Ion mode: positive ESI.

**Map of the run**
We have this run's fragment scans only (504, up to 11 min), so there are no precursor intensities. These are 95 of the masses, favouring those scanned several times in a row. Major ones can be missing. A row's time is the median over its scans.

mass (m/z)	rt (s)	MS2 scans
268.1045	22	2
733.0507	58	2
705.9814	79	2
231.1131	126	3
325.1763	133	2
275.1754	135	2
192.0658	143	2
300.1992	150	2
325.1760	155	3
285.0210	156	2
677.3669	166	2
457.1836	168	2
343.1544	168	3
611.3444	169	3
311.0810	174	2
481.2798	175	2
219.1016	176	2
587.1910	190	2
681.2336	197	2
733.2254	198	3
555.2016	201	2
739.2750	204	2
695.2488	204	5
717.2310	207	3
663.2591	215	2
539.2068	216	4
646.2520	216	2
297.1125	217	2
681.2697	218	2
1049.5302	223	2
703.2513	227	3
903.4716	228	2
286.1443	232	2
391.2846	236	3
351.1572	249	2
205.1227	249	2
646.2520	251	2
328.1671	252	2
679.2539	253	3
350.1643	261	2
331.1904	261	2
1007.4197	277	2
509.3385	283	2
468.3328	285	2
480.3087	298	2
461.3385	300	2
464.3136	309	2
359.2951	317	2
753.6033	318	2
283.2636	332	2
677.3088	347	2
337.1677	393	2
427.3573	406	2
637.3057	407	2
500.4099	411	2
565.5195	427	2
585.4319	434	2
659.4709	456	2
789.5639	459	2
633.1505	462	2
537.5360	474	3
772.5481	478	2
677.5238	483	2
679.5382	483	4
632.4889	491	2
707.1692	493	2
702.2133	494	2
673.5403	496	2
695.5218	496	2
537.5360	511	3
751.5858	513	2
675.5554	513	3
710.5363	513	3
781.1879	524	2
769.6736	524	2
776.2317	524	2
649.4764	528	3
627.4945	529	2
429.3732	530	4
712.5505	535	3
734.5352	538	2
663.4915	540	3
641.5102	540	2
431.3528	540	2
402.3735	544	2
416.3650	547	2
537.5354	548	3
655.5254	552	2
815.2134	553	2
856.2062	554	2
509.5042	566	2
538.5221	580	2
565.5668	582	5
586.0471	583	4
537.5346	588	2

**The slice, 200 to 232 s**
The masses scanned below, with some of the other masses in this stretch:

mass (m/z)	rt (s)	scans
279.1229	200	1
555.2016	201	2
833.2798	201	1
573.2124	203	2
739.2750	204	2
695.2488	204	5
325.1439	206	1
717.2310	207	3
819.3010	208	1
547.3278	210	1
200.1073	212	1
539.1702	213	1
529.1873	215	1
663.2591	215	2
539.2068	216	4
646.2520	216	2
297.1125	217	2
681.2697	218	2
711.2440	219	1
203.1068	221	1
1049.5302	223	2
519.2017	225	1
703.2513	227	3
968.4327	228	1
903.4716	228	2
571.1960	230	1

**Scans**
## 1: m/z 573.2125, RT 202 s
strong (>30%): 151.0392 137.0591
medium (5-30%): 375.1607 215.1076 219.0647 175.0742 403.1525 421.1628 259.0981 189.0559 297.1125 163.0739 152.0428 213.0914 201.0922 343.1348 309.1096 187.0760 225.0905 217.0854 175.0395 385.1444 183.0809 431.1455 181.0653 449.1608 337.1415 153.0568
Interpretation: Best ion formula, uncertain: C33H33O9+.
Peak assignments:
- m/z 137.0591 C8H9O2+
- m/z 151.0392 C8H7O3+
- m/z 175.0395 C10H7O3+
- m/z 181.0653 C13H9O+
- m/z 183.0809 C13H11O+
- m/z 187.0760 C12H11O2+
- m/z 213.0914 C14H13O2+
- m/z 215.1076 C14H15O2+
- m/z 217.0854 C13H13O3+
- m/z 219.0647 C12H11O4+
- m/z 225.0905 C15H13O2+
- m/z 297.1125 C18H17O4+
- m/z 375.1607 C24H23O4+
- m/z 385.1444 C25H21O4+
- m/z 449.1608 C26H25O7+

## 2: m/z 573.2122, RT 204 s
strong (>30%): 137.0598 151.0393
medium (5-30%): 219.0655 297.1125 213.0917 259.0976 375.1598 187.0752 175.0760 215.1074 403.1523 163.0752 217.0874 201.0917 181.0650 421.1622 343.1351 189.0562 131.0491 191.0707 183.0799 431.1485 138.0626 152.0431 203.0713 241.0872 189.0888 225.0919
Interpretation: Best ion formula, uncertain: C33H33O9+.
Peak assignments:
- m/z 131.0491 C9H7O+
- m/z 137.0598 C8H9O2+
- m/z 151.0393 C8H7O3+
- m/z 163.0752 C10H11O2+
- m/z 175.0760 C11H11O2+
- m/z 181.0650 C13H9O+
- m/z 183.0799 C13H11O+
- m/z 187.0752 C12H11O2+
- m/z 191.0707 C11H11O3+
- m/z 201.0917 C13H13O2+
- m/z 203.0713 C12H11O3+
- m/z 213.0917 C14H13O2+
- m/z 215.1074 C14H15O2+
- m/z 219.0655 C12H11O4+
- m/z 225.0919 C15H13O2+
- m/z 259.0976 C15H15O4+
- m/z 297.1125 C18H17O4+
- m/z 375.1598 C24H23O4+
- m/z 431.1485 C26H23O6+

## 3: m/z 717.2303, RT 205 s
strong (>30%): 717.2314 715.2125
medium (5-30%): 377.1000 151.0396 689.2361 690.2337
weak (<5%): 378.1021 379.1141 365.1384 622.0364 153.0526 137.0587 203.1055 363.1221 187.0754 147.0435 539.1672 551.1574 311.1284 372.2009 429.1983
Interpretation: Composition C40H38NaO11+; not identified further. This ion alone may not settle the call.

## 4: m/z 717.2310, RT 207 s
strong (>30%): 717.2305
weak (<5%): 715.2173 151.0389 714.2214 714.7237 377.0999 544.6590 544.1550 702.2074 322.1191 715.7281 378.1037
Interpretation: Composition C40H38NaO11+; not identified further. This ion alone may not settle the call.

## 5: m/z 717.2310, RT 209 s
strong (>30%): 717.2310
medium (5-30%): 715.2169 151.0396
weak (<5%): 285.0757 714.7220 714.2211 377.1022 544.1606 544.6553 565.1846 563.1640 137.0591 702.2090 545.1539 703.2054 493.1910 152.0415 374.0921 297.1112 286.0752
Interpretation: Composition C40H38NaO11+; not identified further. This ion alone may not settle the call.

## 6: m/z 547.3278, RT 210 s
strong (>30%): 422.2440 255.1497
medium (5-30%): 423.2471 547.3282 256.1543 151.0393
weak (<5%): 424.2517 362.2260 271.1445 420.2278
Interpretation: Ion C32H43N4O4+, likely [M+H]+ of C32H42N4O4; structure open. Class: Tetrapyrroles and derivatives.
Peak assignments:
- m/z 151.0393 C8H7O3+
- m/z 255.1497 C16H19N2O+
- m/z 422.2440 C25H32N3O3+
- m/z 547.3282 precursor

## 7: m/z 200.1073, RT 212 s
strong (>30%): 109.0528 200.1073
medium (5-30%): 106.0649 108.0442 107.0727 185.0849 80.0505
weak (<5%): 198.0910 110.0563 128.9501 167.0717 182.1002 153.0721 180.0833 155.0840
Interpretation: Tentatively 3-(4-methylanilino)phenol, Cc1ccc(Nc2cccc(O)c2)cc1 or a related isomer (C13H13NO, [M+H]+).
Peak assignments:
- m/z 80.0505 C5H6N+
- m/z 106.0649 C7H8N+ (loss of C6H6O)
- m/z 107.0727 C7H9N+•
- m/z 108.0442 C6H6NO+ (loss of C7H8)
- m/z 109.0528 C6H7NO+•
- m/z 200.1073 precursor

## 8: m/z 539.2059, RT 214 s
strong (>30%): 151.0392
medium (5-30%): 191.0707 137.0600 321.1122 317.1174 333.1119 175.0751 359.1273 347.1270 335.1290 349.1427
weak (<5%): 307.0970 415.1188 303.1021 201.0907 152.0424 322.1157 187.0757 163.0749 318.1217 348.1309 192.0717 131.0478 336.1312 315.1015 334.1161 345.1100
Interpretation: Candidate ion formulas, none certain: C33H31O7+ 0.82. Assuming C33H31O7+: fragment formulas: 359.1273 C23H19O4+, 349.1427 C22H21O4+, 347.1270 C22H19O4+, 335.1290 C21H19O4+, 333.1119 C21H17O4+, 321.1122 C20H17O4+, 317.1174 C21H17O3+, 307.0970 C19H15O4+, 191.0707 C11H11O3+, 175.0751 C11H11O2+, 151.0392 C8H7O3+, 137.0600 C8H9O2+.

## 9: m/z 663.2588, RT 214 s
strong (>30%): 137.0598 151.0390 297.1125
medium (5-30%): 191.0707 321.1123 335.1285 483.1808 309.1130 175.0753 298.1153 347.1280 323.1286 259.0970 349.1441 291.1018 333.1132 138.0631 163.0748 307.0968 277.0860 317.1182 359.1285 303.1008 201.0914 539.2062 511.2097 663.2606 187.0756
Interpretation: Best ion formula, uncertain: C40H39O9+.
Peak assignments:
- m/z 137.0598 C8H9O2+
- m/z 151.0390 C8H7O3+
- m/z 163.0748 C10H11O2+
- m/z 175.0753 C11H11O2+
- m/z 187.0756 C12H11O2+
- m/z 191.0707 C11H11O3+
- m/z 201.0914 C13H13O2+
- m/z 259.0970 C15H15O4+
- m/z 277.0860 C18H13O3+
- m/z 291.1018 C19H15O3+
- m/z 297.1125 C18H17O4+
- m/z 303.1008 C20H15O3+
- m/z 307.0968 C19H15O4+
- m/z 309.1130 C19H17O4+
- m/z 317.1182 C21H17O3+
- m/z 321.1123 C20H17O4+
- m/z 323.1286 C20H19O4+
- m/z 333.1132 C21H17O4+
- m/z 335.1285 C21H19O4+
- m/z 347.1280 C22H19O4+
- m/z 349.1441 C22H21O4+
- m/z 359.1285 C23H19O4+
- m/z 483.1808 C30H27O6+
- m/z 539.2062 C33H31O7+
- m/z 663.2606 precursor

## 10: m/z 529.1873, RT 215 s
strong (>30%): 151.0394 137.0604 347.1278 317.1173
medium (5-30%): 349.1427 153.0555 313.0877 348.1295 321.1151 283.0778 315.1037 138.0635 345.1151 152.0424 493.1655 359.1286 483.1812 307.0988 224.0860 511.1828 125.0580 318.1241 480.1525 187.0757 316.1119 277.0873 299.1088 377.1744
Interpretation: Best ion formula, uncertain: C31H29O8+.
Peak assignments:
- m/z 137.0604 C8H9O2+
- m/z 151.0394 C8H7O3+
- m/z 153.0555 C8H9O3+
- m/z 187.0757 C12H11O2+
- m/z 317.1173 C21H17O3+
- m/z 347.1278 C22H19O4+
- m/z 349.1427 C22H21O4+
- m/z 359.1286 C23H19O4+
- m/z 377.1744 C24H25O4+
- m/z 483.1812 C30H27O6+ (loss of CH2O2)
- m/z 493.1655 C31H25O6+ (loss of 2 H2O)

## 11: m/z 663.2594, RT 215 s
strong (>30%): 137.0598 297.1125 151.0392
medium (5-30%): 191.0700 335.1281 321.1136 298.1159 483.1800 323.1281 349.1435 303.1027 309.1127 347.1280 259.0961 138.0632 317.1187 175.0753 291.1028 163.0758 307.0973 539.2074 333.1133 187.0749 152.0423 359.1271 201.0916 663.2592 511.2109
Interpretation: Best ion formula, uncertain: C40H39O9+.
Peak assignments:
- m/z 137.0598 C8H9O2+
- m/z 151.0392 C8H7O3+
- m/z 163.0758 C10H11O2+
- m/z 175.0753 C11H11O2+
- m/z 187.0749 C12H11O2+
- m/z 191.0700 C11H11O3+
- m/z 201.0916 C13H13O2+
- m/z 259.0961 C15H15O4+
- m/z 291.1028 C19H15O3+
- m/z 297.1125 C18H17O4+
- m/z 303.1027 C20H15O3+
- m/z 307.0973 C19H15O4+
- m/z 309.1127 C19H17O4+
- m/z 317.1187 C21H17O3+
- m/z 321.1136 C20H17O4+
- m/z 323.1281 C20H19O4+
- m/z 333.1133 C21H17O4+
- m/z 335.1281 C21H19O4+
- m/z 347.1280 C22H19O4+
- m/z 349.1435 C22H21O4+
- m/z 359.1271 C23H19O4+
- m/z 483.1800 C30H27O6+
- m/z 511.2109 C32H31O6+
- m/z 539.2074 C33H31O7+
- m/z 663.2592 precursor

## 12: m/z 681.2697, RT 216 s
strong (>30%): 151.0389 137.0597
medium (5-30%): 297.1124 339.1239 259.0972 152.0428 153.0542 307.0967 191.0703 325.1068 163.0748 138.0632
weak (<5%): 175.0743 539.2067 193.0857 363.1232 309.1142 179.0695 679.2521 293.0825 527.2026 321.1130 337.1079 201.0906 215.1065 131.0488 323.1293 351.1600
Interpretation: Tentatively Ramonanin B, (rel)-, C=C1C(c2ccc(O)c(OC)c2)OC(c2ccc(O)c(OC)c2)C12CCC1=C(C2)C(c2ccc(O)c(OC)c2)OC1c1ccc(O)c(OC)c1 (C40H40O10, [M+H]+).
Peak assignments:
- m/z 137.0597 C8H9O2+
- m/z 151.0389 C8H7O3+
- m/z 153.0542 C8H9O3+
- m/z 163.0748 C10H11O2+
- m/z 179.0695 C10H11O3+
- m/z 191.0703 C11H11O3+
- m/z 193.0857 C11H13O3+
- m/z 259.0972 C15H15O4+
- m/z 297.1124 C18H17O4+
- m/z 307.0967 C19H15O4+
- m/z 321.1130 C20H17O4+
- m/z 325.1068 C19H17O5+
- m/z 339.1239 C20H19O5+
- m/z 363.1232 C22H19O5+
- m/z 539.2067 C33H31O7+
Candidates for C40H40O10 [M+H]+, with the chance of each:
- Ramonanin B, (rel)-, C=C1C(c2ccc(O)c(OC)c2)OC(c2ccc(O)c(OC)c2)C12CCC1=C(C2)C(c2ccc(O)c(OC)c2)OC1c1ccc(O)c(OC)c1: 0.68
- none of these: 0.32

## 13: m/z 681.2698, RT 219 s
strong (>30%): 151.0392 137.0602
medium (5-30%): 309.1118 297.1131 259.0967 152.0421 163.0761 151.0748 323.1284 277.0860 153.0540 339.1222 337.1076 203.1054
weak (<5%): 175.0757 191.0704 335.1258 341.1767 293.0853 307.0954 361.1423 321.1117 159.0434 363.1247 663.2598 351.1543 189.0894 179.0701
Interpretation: Tentatively Ramonanin B, (rel)-, C=C1C(c2ccc(O)c(OC)c2)OC(c2ccc(O)c(OC)c2)C12CCC1=C(C2)C(c2ccc(O)c(OC)c2)OC1c1ccc(O)c(OC)c1 (C40H40O10, [M+H]+).
Peak assignments:
- m/z 137.0602 C8H9O2+
- m/z 151.0392 C8H7O3+
- m/z 151.0748 C9H11O2+
- m/z 153.0540 C8H9O3+
- m/z 163.0761 C10H11O2+
- m/z 175.0757 C11H11O2+
- m/z 191.0704 C11H11O3+
- m/z 259.0967 C15H15O4+
- m/z 277.0860 C18H13O3+
- m/z 297.1131 C18H17O4+
- m/z 309.1118 C19H17O4+
- m/z 323.1284 C20H19O4+
- m/z 337.1076 C20H17O5+
- m/z 339.1222 C20H19O5+
Candidates for C40H40O10 [M+H]+, with the chance of each:
- Ramonanin B, (rel)-, C=C1C(c2ccc(O)c(OC)c2)OC(c2ccc(O)c(OC)c2)C12CCC1=C(C2)C(c2ccc(O)c(OC)c2)OC1c1ccc(O)c(OC)c1: 0.66
- none of these: 0.34

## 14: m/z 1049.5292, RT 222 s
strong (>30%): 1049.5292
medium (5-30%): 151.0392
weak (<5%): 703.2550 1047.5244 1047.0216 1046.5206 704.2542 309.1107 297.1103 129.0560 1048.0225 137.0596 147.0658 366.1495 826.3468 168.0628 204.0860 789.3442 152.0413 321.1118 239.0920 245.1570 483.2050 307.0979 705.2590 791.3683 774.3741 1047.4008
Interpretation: Ion C52H82NaO20+, likely [M+Na]+ of C52H82O20; structure open. This ion alone may not settle the call.
Peak assignments:
- m/z 137.0596 C8H9O2+
- m/z 147.0658 C6H11O4+
- m/z 151.0392 C8H7O3+
- m/z 239.0920 C12H15O5+
- m/z 297.1103 C16H18NaO4+
- m/z 307.0979 C19H15O4+
- m/z 309.1107 C17H18NaO4+
- m/z 321.1118 C20H17O4+
- m/z 483.2050 C18H36NaO13+
- m/z 703.2550 C33H44NaO15+
- m/z 704.2542 C31H44O18+•

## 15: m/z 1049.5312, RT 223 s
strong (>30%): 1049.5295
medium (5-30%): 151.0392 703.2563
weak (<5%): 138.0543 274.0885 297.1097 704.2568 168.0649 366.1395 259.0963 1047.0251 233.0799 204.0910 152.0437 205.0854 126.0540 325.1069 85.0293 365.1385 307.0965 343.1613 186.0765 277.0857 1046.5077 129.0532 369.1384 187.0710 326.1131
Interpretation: Ion C52H82NaO20+, likely [M+Na]+ of C52H82O20; structure open. This ion alone may not settle the call.
Peak assignments:
- m/z 85.0293 C4H5O2+
- m/z 129.0532 C4H10NaO3+
- m/z 151.0392 C8H7O3+
- m/z 205.0854 C12H13O3+
- m/z 259.0963 C15H15O4+
- m/z 277.0857 C18H13O3+
- m/z 297.1097 C16H18NaO4+
- m/z 307.0965 C19H15O4+
- m/z 325.1069 C19H17O5+
- m/z 343.1613 C13H27O10+
- m/z 365.1385 C22H21O5+
- m/z 703.2563 C33H44NaO15+
- m/z 1049.5295 precursor

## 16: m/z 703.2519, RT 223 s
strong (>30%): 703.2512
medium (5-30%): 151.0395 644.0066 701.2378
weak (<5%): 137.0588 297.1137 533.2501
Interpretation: Best ion formula, uncertain: C40H40NaO10+. This scan alone may not settle the call.

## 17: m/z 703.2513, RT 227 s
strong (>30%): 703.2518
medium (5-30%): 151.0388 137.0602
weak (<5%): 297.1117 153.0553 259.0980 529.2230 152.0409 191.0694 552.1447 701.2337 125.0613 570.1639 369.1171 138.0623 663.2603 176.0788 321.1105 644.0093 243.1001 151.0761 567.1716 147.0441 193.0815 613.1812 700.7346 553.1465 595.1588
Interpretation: Best ion formula, uncertain: C40H40NaO10+. This scan alone may not settle the call.
Peak assignments:
- m/z 137.0602 C8H9O2+
- m/z 147.0441 C9H7O2+
- m/z 151.0388 C8H7O3+
- m/z 151.0761 C9H11O2+
- m/z 153.0553 C8H9O3+
- m/z 243.1001 C13H16NaO3+
- m/z 297.1117 C18H17O4+
- m/z 321.1105 C18H18NaO4+
- m/z 529.2230 C32H33O7+
- m/z 553.1465 C30H26NaO9+
- m/z 663.2603 C40H39O9+ (loss of HNaO)
- m/z 703.2518 precursor
Candidates for C40H40O10 [M+Na]+, with the chance of each:
- Ramonanin B, (rel)-, C=C1C(c2ccc(O)c(OC)c2)OC(c2ccc(O)c(OC)c2)C12CCC1=C(C2)C(c2ccc(O)c(OC)c2)OC1c1ccc(O)c(OC)c1: 0.27
- C=C1C(c2ccc(O)c(OC)c2)OC(c2ccc(O)c(OC)c2)C12CCC1=C(C2)C(c2ccc(O)c(CO)c2)OC1c1ccc(O)c(CO)c1: 0.03
- none of these: 0.70

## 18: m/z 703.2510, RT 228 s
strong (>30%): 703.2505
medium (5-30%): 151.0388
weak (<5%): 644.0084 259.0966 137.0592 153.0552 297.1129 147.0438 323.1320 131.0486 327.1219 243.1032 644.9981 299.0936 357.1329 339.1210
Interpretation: Best ion formula, uncertain: C40H40NaO10+. This scan alone may not settle the call.
Peak assignments:
- m/z 131.0486 C9H7O+
- m/z 137.0592 C8H9O2+
- m/z 147.0438 C9H7O2+
- m/z 151.0388 C8H7O3+
- m/z 153.0552 C8H9O3+
- m/z 259.0966 C15H15O4+
- m/z 297.1129 C18H17O4+
- m/z 323.1320 C11H24NaO9+
- m/z 327.1219 C19H19O5+
- m/z 339.1210 C18H20NaO5+
- m/z 357.1329 C20H21O6+
- m/z 703.2505 precursor
Candidates for C40H40O10 [M+Na]+, with the chance of each:
- Ramonanin B, (rel)-, C=C1C(c2ccc(O)c(OC)c2)OC(c2ccc(O)c(OC)c2)C12CCC1=C(C2)C(c2ccc(O)c(OC)c2)OC1c1ccc(O)c(OC)c1: 0.27
- C=C1C(c2ccc(O)c(OC)c2)OC(c2ccc(O)c(OC)c2)C12CCC1=C(C2)C(c2ccc(O)c(CO)c2)OC1c1ccc(O)c(CO)c1: 0.03
- none of these: 0.70

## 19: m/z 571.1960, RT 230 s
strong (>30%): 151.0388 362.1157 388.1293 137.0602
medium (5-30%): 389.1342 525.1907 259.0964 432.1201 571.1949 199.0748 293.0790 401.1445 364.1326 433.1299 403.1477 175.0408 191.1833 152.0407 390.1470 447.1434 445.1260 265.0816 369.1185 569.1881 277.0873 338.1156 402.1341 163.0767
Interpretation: Losses from the precursor: CH2O2 to 525.1907. By mass alone: 137.0602 C8H9O2+.

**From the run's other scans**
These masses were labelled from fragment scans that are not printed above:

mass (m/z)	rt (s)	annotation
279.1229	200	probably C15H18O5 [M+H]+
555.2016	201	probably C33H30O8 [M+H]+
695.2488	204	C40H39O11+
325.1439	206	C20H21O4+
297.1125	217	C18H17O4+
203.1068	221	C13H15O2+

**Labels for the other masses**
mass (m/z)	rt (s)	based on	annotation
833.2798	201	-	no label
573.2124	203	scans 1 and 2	tentatively C33H33O9+
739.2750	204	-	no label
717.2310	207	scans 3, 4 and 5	probably C40H38NaO11+
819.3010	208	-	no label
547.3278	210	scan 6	probably C32H42N4O4 [M+H]+
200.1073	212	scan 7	tentatively 3-(4-methylanilino)phenol or an isomer, C13H13NO [M+H]+
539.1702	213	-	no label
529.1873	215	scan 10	tentatively C31H29O8+
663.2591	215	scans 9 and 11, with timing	probably [M+H-H2O]+ of the molecule that gives 681.2697 (tentatively Ramonanin B, (rel)-)
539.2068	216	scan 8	no label
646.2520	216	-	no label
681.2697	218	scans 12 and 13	tentatively Ramonanin B, (rel)-, C40H40O10 [M+H]+
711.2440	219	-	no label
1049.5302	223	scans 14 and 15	probably C52H82O20 [M+Na]+
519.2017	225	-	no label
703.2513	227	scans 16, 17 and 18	tentatively C40H40NaO10+
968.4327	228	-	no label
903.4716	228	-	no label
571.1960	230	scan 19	no label

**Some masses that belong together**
- At 218 s, 2 masses probably come from one molecule, tentatively Ramonanin B, (rel)- (C40H40O10): 681.2697 [M+H]+ and 663.2591 [M+H-H2O]+.